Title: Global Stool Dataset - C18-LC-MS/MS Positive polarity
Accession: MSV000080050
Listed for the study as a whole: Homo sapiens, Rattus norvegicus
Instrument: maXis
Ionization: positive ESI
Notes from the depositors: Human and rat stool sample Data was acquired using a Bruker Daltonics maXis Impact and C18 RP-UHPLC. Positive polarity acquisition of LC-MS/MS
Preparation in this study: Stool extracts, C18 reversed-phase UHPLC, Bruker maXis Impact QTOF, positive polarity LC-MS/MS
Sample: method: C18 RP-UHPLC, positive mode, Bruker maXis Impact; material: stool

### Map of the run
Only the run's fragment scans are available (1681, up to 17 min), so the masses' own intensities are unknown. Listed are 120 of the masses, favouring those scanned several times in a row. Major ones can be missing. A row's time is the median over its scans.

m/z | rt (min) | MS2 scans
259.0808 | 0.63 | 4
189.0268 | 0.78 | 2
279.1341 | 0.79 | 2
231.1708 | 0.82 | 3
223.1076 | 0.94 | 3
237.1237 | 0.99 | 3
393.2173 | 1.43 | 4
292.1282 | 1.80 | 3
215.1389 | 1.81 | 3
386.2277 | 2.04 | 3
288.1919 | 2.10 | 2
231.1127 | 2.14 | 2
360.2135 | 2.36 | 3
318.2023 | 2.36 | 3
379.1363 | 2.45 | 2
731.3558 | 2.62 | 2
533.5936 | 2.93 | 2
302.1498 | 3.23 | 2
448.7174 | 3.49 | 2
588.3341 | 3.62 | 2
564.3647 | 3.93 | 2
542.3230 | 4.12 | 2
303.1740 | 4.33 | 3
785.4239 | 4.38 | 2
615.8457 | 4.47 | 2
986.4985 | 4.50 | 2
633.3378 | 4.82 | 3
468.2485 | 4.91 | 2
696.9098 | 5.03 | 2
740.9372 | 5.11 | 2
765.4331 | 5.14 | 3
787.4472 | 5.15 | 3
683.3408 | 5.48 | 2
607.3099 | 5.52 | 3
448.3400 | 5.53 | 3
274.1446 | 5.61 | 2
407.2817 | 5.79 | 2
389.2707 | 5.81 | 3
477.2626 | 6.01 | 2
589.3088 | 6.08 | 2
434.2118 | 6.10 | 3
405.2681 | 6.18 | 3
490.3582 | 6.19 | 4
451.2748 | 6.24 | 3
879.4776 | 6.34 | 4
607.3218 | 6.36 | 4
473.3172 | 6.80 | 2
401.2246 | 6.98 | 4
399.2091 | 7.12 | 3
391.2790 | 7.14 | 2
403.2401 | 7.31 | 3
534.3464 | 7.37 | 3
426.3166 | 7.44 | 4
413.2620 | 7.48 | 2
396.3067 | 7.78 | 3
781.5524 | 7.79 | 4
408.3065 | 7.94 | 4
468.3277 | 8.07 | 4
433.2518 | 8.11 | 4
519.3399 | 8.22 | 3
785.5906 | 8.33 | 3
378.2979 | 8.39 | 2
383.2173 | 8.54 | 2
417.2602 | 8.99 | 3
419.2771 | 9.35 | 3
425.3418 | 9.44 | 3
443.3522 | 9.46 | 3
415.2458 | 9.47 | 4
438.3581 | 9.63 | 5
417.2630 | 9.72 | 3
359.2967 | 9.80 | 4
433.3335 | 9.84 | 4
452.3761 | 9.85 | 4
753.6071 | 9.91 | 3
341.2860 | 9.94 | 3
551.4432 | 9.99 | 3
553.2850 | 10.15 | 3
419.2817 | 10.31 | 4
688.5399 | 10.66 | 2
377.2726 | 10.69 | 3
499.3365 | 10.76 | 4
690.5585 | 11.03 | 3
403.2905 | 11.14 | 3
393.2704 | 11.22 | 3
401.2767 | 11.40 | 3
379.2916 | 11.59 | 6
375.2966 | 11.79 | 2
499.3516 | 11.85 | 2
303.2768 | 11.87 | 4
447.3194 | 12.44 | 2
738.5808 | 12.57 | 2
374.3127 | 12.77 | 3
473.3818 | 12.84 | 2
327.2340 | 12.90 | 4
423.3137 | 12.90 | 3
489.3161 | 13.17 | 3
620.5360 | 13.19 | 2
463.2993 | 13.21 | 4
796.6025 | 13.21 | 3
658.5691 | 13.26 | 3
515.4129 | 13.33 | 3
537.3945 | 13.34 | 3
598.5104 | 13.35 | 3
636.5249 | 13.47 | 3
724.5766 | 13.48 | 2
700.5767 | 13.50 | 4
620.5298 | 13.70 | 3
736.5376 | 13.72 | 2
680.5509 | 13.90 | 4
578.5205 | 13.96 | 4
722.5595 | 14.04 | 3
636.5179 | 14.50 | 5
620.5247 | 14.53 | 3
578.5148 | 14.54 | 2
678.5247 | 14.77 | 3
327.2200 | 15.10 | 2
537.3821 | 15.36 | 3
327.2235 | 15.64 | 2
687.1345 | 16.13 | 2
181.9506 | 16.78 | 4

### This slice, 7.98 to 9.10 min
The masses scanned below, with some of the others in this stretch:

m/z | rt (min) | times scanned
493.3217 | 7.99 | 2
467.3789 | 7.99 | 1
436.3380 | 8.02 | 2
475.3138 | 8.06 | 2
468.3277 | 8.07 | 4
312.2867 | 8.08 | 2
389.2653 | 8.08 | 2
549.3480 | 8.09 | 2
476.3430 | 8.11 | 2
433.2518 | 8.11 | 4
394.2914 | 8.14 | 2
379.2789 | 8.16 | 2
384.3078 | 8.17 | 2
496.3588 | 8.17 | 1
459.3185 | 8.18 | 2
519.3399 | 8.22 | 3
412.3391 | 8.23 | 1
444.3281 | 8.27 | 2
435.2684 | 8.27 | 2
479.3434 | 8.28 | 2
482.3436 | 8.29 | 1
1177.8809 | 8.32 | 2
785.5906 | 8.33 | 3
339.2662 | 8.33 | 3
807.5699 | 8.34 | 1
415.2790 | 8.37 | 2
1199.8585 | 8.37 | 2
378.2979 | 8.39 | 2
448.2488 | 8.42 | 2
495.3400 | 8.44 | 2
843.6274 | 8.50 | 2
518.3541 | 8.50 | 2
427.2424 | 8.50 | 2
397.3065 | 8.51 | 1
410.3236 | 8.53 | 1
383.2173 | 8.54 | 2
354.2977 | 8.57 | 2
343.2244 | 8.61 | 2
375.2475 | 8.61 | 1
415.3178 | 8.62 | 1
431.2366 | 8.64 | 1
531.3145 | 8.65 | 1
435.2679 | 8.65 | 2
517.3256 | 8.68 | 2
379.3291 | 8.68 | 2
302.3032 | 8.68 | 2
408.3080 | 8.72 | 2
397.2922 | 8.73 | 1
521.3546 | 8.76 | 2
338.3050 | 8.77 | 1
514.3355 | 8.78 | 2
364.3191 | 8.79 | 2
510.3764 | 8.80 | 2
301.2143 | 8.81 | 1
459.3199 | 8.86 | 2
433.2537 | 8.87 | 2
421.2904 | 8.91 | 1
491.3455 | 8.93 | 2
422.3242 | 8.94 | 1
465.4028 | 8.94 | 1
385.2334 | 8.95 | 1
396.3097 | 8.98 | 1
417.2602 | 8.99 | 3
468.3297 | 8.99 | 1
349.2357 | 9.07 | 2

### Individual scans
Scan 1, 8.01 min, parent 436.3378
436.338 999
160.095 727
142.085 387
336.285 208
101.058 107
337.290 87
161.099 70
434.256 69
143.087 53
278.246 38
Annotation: The ion is C26H46NO4+. (p = 0.99).
Peaks:
m/z 436.338 precursor
m/z 278.246 C18H32NO+
m/z 160.095 C7H14NO3+
m/z 142.085 C7H12NO2+
m/z 101.058 C5H9O2+

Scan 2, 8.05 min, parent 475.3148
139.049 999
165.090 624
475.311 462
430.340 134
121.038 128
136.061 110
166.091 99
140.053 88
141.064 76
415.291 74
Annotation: Best ion formula, uncertain: C27H43N2O5+. A better scan would help confirm this. (p = 0.75).
Peaks:
m/z 475.311 precursor
m/z 415.291 C25H39N2O3+ loss of C2H4O2
m/z 165.090 C10H13O2+
m/z 141.064 C6H9N2O2+
m/z 139.049 C6H7N2O2+
m/z 136.061 C4H10NO4+
m/z 121.038 C6H5N2O+

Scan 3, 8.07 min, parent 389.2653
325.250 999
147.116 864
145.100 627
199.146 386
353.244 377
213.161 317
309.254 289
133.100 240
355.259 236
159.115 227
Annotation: The ion is C24H37O4+. A better scan would help confirm this. (p = 0.97).
Peaks:
m/z 353.244 C24H33O2+ loss of 2 H2O
m/z 325.250 C23H33O+ loss of CH2O2 + H2O
m/z 309.254 C23H33+ loss of CH4O4
m/z 213.161 C16H21+
m/z 199.146 C15H19+
m/z 159.115 C12H15+
m/z 147.116 C11H15+
m/z 145.100 C11H13+
m/z 133.100 C10H13+

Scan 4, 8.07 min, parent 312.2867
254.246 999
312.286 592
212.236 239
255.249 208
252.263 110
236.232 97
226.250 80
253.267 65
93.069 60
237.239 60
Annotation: Ion C19H38NO2+, likely [M+H]+ of C19H37NO2; structure open. A better scan would help confirm this. (p = 0.72).
Peaks:
m/z 312.286 precursor
m/z 254.246 C16H32NO+ loss of C3H6O
m/z 212.236 C14H30N+
m/z 93.069 C7H9+

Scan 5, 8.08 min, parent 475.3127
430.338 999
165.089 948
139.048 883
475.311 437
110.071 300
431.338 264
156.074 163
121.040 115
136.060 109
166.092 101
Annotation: Best ion formula, uncertain: C27H43N2O5+. A better scan would help confirm this. (p = 0.74).
Peaks:
m/z 475.311 precursor
m/z 165.089 C10H13O2+
m/z 136.060 C4H10NO4+
m/z 121.040 C6H5N2O+

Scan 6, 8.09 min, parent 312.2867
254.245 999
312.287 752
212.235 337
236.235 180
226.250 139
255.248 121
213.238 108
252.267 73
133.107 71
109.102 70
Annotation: Best ion formula, uncertain: C19H38NO2+. (p = 0.54).
Peaks:
m/z 312.287 precursor
m/z 254.245 C16H32NO+ loss of C3H6O
m/z 252.267 C17H34N+ loss of C2H4O2
m/z 236.235 C16H30N+ loss of C3H8O2
m/z 212.235 C14H30N+
m/z 109.102 C8H13+

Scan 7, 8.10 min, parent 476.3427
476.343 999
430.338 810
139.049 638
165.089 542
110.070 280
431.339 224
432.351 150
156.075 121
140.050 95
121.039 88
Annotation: Best ion formula, uncertain: C27H46N3O4+. A better scan would help confirm this. (p = 0.69).
Peaks:
m/z 476.343 precursor
m/z 430.338 C26H44N3O2+ loss of CH2O2
m/z 156.075 C6H10N3O2+
m/z 139.049 C6H7N2O2+
m/z 121.039 C6H5N2O+
m/z 110.070 C5H8N3+

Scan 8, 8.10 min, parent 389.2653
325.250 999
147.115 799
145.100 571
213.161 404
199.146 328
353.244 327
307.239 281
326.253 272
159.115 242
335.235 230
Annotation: The ion is C24H37O4+. A better scan would help confirm this. (p = 0.93).
Peaks:
m/z 353.244 C24H33O2+ loss of 2 H2O
m/z 335.235 C24H31O+ loss of 3 H2O
m/z 325.250 C23H33O+ loss of CH2O2 + H2O
m/z 307.239 C23H31+
m/z 199.146 C15H19+
m/z 159.115 C12H15+
m/z 147.115 C11H15+
m/z 145.100 C11H13+
Chance of each structure for C24H36O4 [M+H]+:
0.27 3,12-Diketocholanic acid, CC(CCC(=O)O)C1CCC2C3CCC4CC(=O)CCC4(C)C3CC(=O)C12C
0.03 CC(C=CC(=O)O)C1CCC2C3C(=O)CC4CC(O)CCC4(C)C3CCC12C
0.70 other

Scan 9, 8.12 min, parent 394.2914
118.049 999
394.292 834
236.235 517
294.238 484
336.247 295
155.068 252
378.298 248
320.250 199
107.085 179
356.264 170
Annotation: Best ion formula, uncertain: C23H40NO4+. A better scan would help confirm this.

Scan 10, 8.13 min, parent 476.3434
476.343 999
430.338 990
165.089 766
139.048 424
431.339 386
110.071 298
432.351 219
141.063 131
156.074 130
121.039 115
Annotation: Best ion formula, uncertain: C27H46N3O4+. A better scan would help confirm this. (p = 0.64).
Peaks:
m/z 476.343 precursor
m/z 430.338 C26H44N3O2+ loss of CH2O2
m/z 139.048 C6H7N2O2+
m/z 121.039 C6H5N2O+
m/z 110.071 C5H8N3+

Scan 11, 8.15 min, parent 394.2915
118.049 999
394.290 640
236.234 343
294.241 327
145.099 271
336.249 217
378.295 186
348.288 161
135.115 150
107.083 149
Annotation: Best ion formula, uncertain: C23H40NO4+. A better scan would help confirm this. (p = 0.62).
Peaks:
m/z 394.290 precursor
m/z 348.288 C22H38NO2+ loss of CH2O2
m/z 336.249 C20H34NO3+ loss of C3H6O
m/z 294.241 C18H32NO2+
m/z 135.115 C10H15+
m/z 118.049 C4H8NO3+

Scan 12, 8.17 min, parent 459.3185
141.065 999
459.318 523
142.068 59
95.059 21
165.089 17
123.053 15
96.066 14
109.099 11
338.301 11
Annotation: Best ion formula, uncertain: C27H43N2O4+. A better scan would help confirm this. (p = 0.78).
Peaks:
m/z 459.318 precursor
m/z 141.065 C6H9N2O2+

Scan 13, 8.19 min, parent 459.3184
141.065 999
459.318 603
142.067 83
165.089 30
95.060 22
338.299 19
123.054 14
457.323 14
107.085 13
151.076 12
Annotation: Best ion formula, uncertain: C27H43N2O4+. A better scan would help confirm this. (p = 0.75).
Peaks:
m/z 459.318 precursor
m/z 141.065 C6H9N2O2+

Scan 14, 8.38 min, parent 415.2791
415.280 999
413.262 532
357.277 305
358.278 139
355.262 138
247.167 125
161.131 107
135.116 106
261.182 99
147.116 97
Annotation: The ion is C24H40NaO4+. (p = 1.00). Class: Steroids and steroid derivatives. Possibly formed in the source.
Peaks:
m/z 415.280 precursor
m/z 147.116 C11H15+

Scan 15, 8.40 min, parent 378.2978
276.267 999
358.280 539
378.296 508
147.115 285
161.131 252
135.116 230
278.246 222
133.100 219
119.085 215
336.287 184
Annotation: The ion is C23H40NO3+. (p = 0.92).
Peaks:
m/z 378.296 precursor
m/z 336.287 C21H38NO2+ loss of C2H2O
m/z 278.246 C18H32NO+
m/z 276.267 C19H34N+
m/z 161.131 C12H17+
m/z 147.115 C11H15+
m/z 135.116 C10H15+
m/z 133.100 C10H13+
m/z 119.085 C9H11+

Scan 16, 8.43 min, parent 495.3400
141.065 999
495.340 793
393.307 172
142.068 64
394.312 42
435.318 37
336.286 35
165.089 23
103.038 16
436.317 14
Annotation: Best ion formula, uncertain: C30H48NaO4+. This ion alone may not settle the call. Much of the strong signal is not assigned to this ion.

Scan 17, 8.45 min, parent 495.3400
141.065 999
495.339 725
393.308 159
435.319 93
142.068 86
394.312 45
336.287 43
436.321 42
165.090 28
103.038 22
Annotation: Best ion formula, uncertain: C30H48NaO4+. This ion alone may not settle the call. Much of the strong signal is not assigned to this ion.

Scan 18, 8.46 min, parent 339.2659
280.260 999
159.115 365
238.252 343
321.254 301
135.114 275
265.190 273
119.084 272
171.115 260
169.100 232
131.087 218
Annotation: Best ion formula, uncertain: C24H35O+. A better scan would help confirm this.

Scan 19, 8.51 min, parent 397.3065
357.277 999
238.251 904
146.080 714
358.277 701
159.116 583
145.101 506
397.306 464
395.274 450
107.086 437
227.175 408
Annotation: The ion is C27H41O2+. A better scan would help confirm this. (p = 0.92).
Peaks:
m/z 397.306 precursor
m/z 357.277 C24H37O2+ loss of C3H4
m/z 159.116 C12H15+
m/z 145.101 C11H13+
m/z 107.086 C8H11+

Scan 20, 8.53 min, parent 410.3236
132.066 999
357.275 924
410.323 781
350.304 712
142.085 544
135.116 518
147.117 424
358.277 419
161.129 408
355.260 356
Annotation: Best ion formula, uncertain: C24H44NO4+. (p = 0.72).
Peaks:
m/z 410.323 precursor
m/z 357.275 C24H37O2+ loss of 2 H2O + NH3
m/z 350.304 C22H40NO2+ loss of C2H4O2
m/z 147.117 C11H15+
m/z 142.085 C7H12NO2+
m/z 135.116 C10H15+
m/z 132.066 C5H10NO3+

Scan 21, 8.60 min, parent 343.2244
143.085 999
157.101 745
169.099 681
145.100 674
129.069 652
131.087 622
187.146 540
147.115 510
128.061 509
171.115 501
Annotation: Ion C22H31O3+, likely [M+H]+ of C22H30O3; structure open. (p = 0.83).
Peaks:
m/z 171.115 C13H15+
m/z 169.099 C13H13+
m/z 157.101 C12H13+
m/z 145.100 C11H13+
m/z 143.085 C11H11+
m/z 131.087 C10H11+
m/z 129.069 C10H9+

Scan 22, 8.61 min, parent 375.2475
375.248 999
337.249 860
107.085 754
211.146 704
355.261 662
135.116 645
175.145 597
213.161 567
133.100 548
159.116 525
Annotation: Best ion formula, uncertain: C21H36NaO4+. This ion alone may not settle the call. (p = 0.54).
Peaks:
m/z 375.248 precursor
m/z 107.085 C8H11+

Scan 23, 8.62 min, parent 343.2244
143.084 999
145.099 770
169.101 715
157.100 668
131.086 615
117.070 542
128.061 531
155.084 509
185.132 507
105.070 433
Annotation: The ion is C22H31O3+. (p = 1.00).
Peaks:
m/z 185.132 C14H17+
m/z 169.101 C13H13+
m/z 157.100 C12H13+
m/z 155.084 C12H11+
m/z 143.084 C11H11+
m/z 131.086 C10H11+
m/z 117.070 C9H9+
m/z 105.070 C8H9+
Chance of each structure for C22H32O4 [M+H-H2O]+:
0.27 Iloprost, CC#CCC(C)C(O)C=CC1C(O)CC2CC(=CCCCC(=O)O)CC21
0.73 other

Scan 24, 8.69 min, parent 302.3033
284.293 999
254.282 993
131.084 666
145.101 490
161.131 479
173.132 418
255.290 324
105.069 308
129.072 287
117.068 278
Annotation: Best ion formula, uncertain: C18H40NO2+.

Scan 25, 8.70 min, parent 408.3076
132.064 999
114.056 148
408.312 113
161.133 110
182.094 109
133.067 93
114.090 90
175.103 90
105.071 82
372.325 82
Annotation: Best ion formula, uncertain: C24H42NO4+. (p = 0.73).
Peaks:
m/z 408.312 precursor
m/z 161.133 C12H17+
m/z 132.064 C5H10NO3+
m/z 114.090 C6H12NO+
m/z 114.056 C5H8NO2+
m/z 105.071 C8H9+

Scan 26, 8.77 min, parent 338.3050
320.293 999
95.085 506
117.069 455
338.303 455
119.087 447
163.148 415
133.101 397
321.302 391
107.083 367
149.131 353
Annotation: Best ion formula, uncertain: C21H40NO2+. (p = 0.66).
Peaks:
m/z 338.303 precursor
m/z 320.293 C21H38NO+ loss of H2O
m/z 163.148 C12H19+
m/z 149.131 C11H17+
m/z 133.101 C10H13+
m/z 119.087 C9H11+
m/z 117.069 C9H9+
m/z 95.085 C7H11+
Chance of each structure for C21H36O2 [M+NH4]+:
0.28 pregnanediol, CC(O)C1CCC2C3CCC4CC(O)CCC4(C)C3CCC12C
0.72 other

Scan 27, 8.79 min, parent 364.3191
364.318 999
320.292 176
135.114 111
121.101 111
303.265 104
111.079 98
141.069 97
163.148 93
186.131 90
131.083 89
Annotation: Best ion formula, uncertain: C23H42NO2+. (p = 0.84).
Peaks:
m/z 364.318 precursor
m/z 320.292 C21H38NO+ loss of C2H4O
m/z 303.265 C21H35O+ loss of C2H7NO
m/z 163.148 C12H19+
m/z 141.069 C11H9+
m/z 121.101 C9H13+
m/z 111.079 C7H11O+

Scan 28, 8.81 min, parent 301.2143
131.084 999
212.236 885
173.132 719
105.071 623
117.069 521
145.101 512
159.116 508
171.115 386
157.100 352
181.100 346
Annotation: The ion is C20H29O2+. (p = 0.98).
Peaks:
m/z 173.132 C13H17+
m/z 171.115 C13H15+
m/z 159.116 C12H15+
m/z 157.100 C12H13+
m/z 145.101 C11H13+
m/z 131.084 C10H11+
m/z 117.069 C9H9+
m/z 105.071 C8H9+

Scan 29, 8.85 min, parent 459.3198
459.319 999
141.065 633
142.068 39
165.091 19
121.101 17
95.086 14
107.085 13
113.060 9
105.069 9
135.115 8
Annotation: Best ion formula, uncertain: C27H43N2O4+. A better scan would help confirm this. (p = 0.67).
Peaks:
m/z 459.319 precursor
m/z 141.065 C6H9N2O2+

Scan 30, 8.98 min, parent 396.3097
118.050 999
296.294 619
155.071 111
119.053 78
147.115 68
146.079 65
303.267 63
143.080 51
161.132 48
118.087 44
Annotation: The ion is C23H42NO4+. (p = 0.97).
Peaks:
m/z 303.267 C21H35O+ loss of C2H7NO3
m/z 296.294 C19H38NO+
m/z 161.132 C12H17+
m/z 155.071 C8H11O3+
m/z 146.079 C6H12NO3+
m/z 118.087 C5H12NO2+
m/z 118.050 C4H8NO3+

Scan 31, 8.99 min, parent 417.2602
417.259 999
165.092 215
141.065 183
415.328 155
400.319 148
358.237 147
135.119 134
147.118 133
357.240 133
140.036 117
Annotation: Best ion formula, uncertain: C25H37O5+. A better scan would help confirm this.

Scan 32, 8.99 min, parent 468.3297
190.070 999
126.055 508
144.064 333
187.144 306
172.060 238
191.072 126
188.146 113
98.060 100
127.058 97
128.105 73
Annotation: Best ion formula, uncertain: C26H46NO6+. A better scan would help confirm this. (p = 0.85).
Peaks:
m/z 190.070 C7H12NO5+
m/z 172.060 C7H10NO4+
m/z 144.064 C6H10NO3+
m/z 128.105 C7H14NO+
m/z 126.055 C6H8NO2+
m/z 98.060 C5H8NO+

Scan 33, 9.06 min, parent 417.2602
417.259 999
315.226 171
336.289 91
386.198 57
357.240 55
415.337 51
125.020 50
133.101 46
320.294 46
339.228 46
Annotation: Best ion formula, uncertain: C25H37O5+. A better scan would help confirm this.

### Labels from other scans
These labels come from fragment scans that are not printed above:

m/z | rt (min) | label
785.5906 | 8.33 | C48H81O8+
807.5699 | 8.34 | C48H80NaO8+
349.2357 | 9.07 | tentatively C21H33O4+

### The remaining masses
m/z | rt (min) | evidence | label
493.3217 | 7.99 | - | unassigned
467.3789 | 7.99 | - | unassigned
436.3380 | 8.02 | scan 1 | C26H46NO4+
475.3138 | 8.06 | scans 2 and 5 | tentatively C27H43N2O5+
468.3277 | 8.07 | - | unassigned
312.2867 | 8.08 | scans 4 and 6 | probably C19H37NO2 [M+H]+
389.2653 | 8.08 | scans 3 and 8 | probably C24H37O4+
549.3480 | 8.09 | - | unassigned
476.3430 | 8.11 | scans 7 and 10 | tentatively C27H46N3O4+
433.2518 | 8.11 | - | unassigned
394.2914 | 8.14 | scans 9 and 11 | tentatively C23H40NO4+
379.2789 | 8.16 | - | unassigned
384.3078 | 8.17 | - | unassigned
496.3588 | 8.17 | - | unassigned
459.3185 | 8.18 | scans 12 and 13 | tentatively C27H43N2O4+
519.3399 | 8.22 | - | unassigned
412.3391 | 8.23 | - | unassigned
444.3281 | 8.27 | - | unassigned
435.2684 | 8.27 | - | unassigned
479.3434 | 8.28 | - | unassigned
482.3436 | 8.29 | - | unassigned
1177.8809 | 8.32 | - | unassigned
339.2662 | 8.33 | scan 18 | tentatively C24H35O+
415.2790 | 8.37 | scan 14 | C24H40NaO4+
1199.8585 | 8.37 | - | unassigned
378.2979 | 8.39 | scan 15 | C23H40NO3+
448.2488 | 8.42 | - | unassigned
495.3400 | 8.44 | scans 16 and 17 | tentatively C30H48NaO4+ (the spectrum may be mixed)
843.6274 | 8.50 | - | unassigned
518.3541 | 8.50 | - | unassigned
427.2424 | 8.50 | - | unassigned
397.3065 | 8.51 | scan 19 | probably C27H41O2+
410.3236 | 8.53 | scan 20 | tentatively C24H44NO4+
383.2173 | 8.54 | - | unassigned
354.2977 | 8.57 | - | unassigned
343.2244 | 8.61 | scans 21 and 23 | probably C22H30O3 [M+H]+
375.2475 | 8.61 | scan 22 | tentatively C21H36NaO4+
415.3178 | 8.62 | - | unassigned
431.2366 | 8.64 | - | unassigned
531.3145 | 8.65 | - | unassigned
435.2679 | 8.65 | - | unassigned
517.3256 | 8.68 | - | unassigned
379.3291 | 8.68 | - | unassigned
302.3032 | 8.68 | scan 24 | tentatively C18H40NO2+
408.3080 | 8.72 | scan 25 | tentatively C24H42NO4+
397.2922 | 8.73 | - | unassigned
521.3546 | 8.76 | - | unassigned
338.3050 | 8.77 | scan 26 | tentatively C21H40NO2+
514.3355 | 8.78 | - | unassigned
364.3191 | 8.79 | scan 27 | tentatively C23H42NO2+
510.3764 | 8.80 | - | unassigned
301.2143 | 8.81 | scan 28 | C20H29O2+
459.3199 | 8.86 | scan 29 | tentatively C27H43N2O4+
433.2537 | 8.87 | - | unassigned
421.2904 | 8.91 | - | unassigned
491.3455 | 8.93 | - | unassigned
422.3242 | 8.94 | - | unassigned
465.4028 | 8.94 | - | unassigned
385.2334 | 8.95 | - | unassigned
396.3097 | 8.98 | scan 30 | C23H42NO4+
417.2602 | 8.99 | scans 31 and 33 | tentatively C25H37O5+
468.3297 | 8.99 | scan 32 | tentatively C26H46NO6+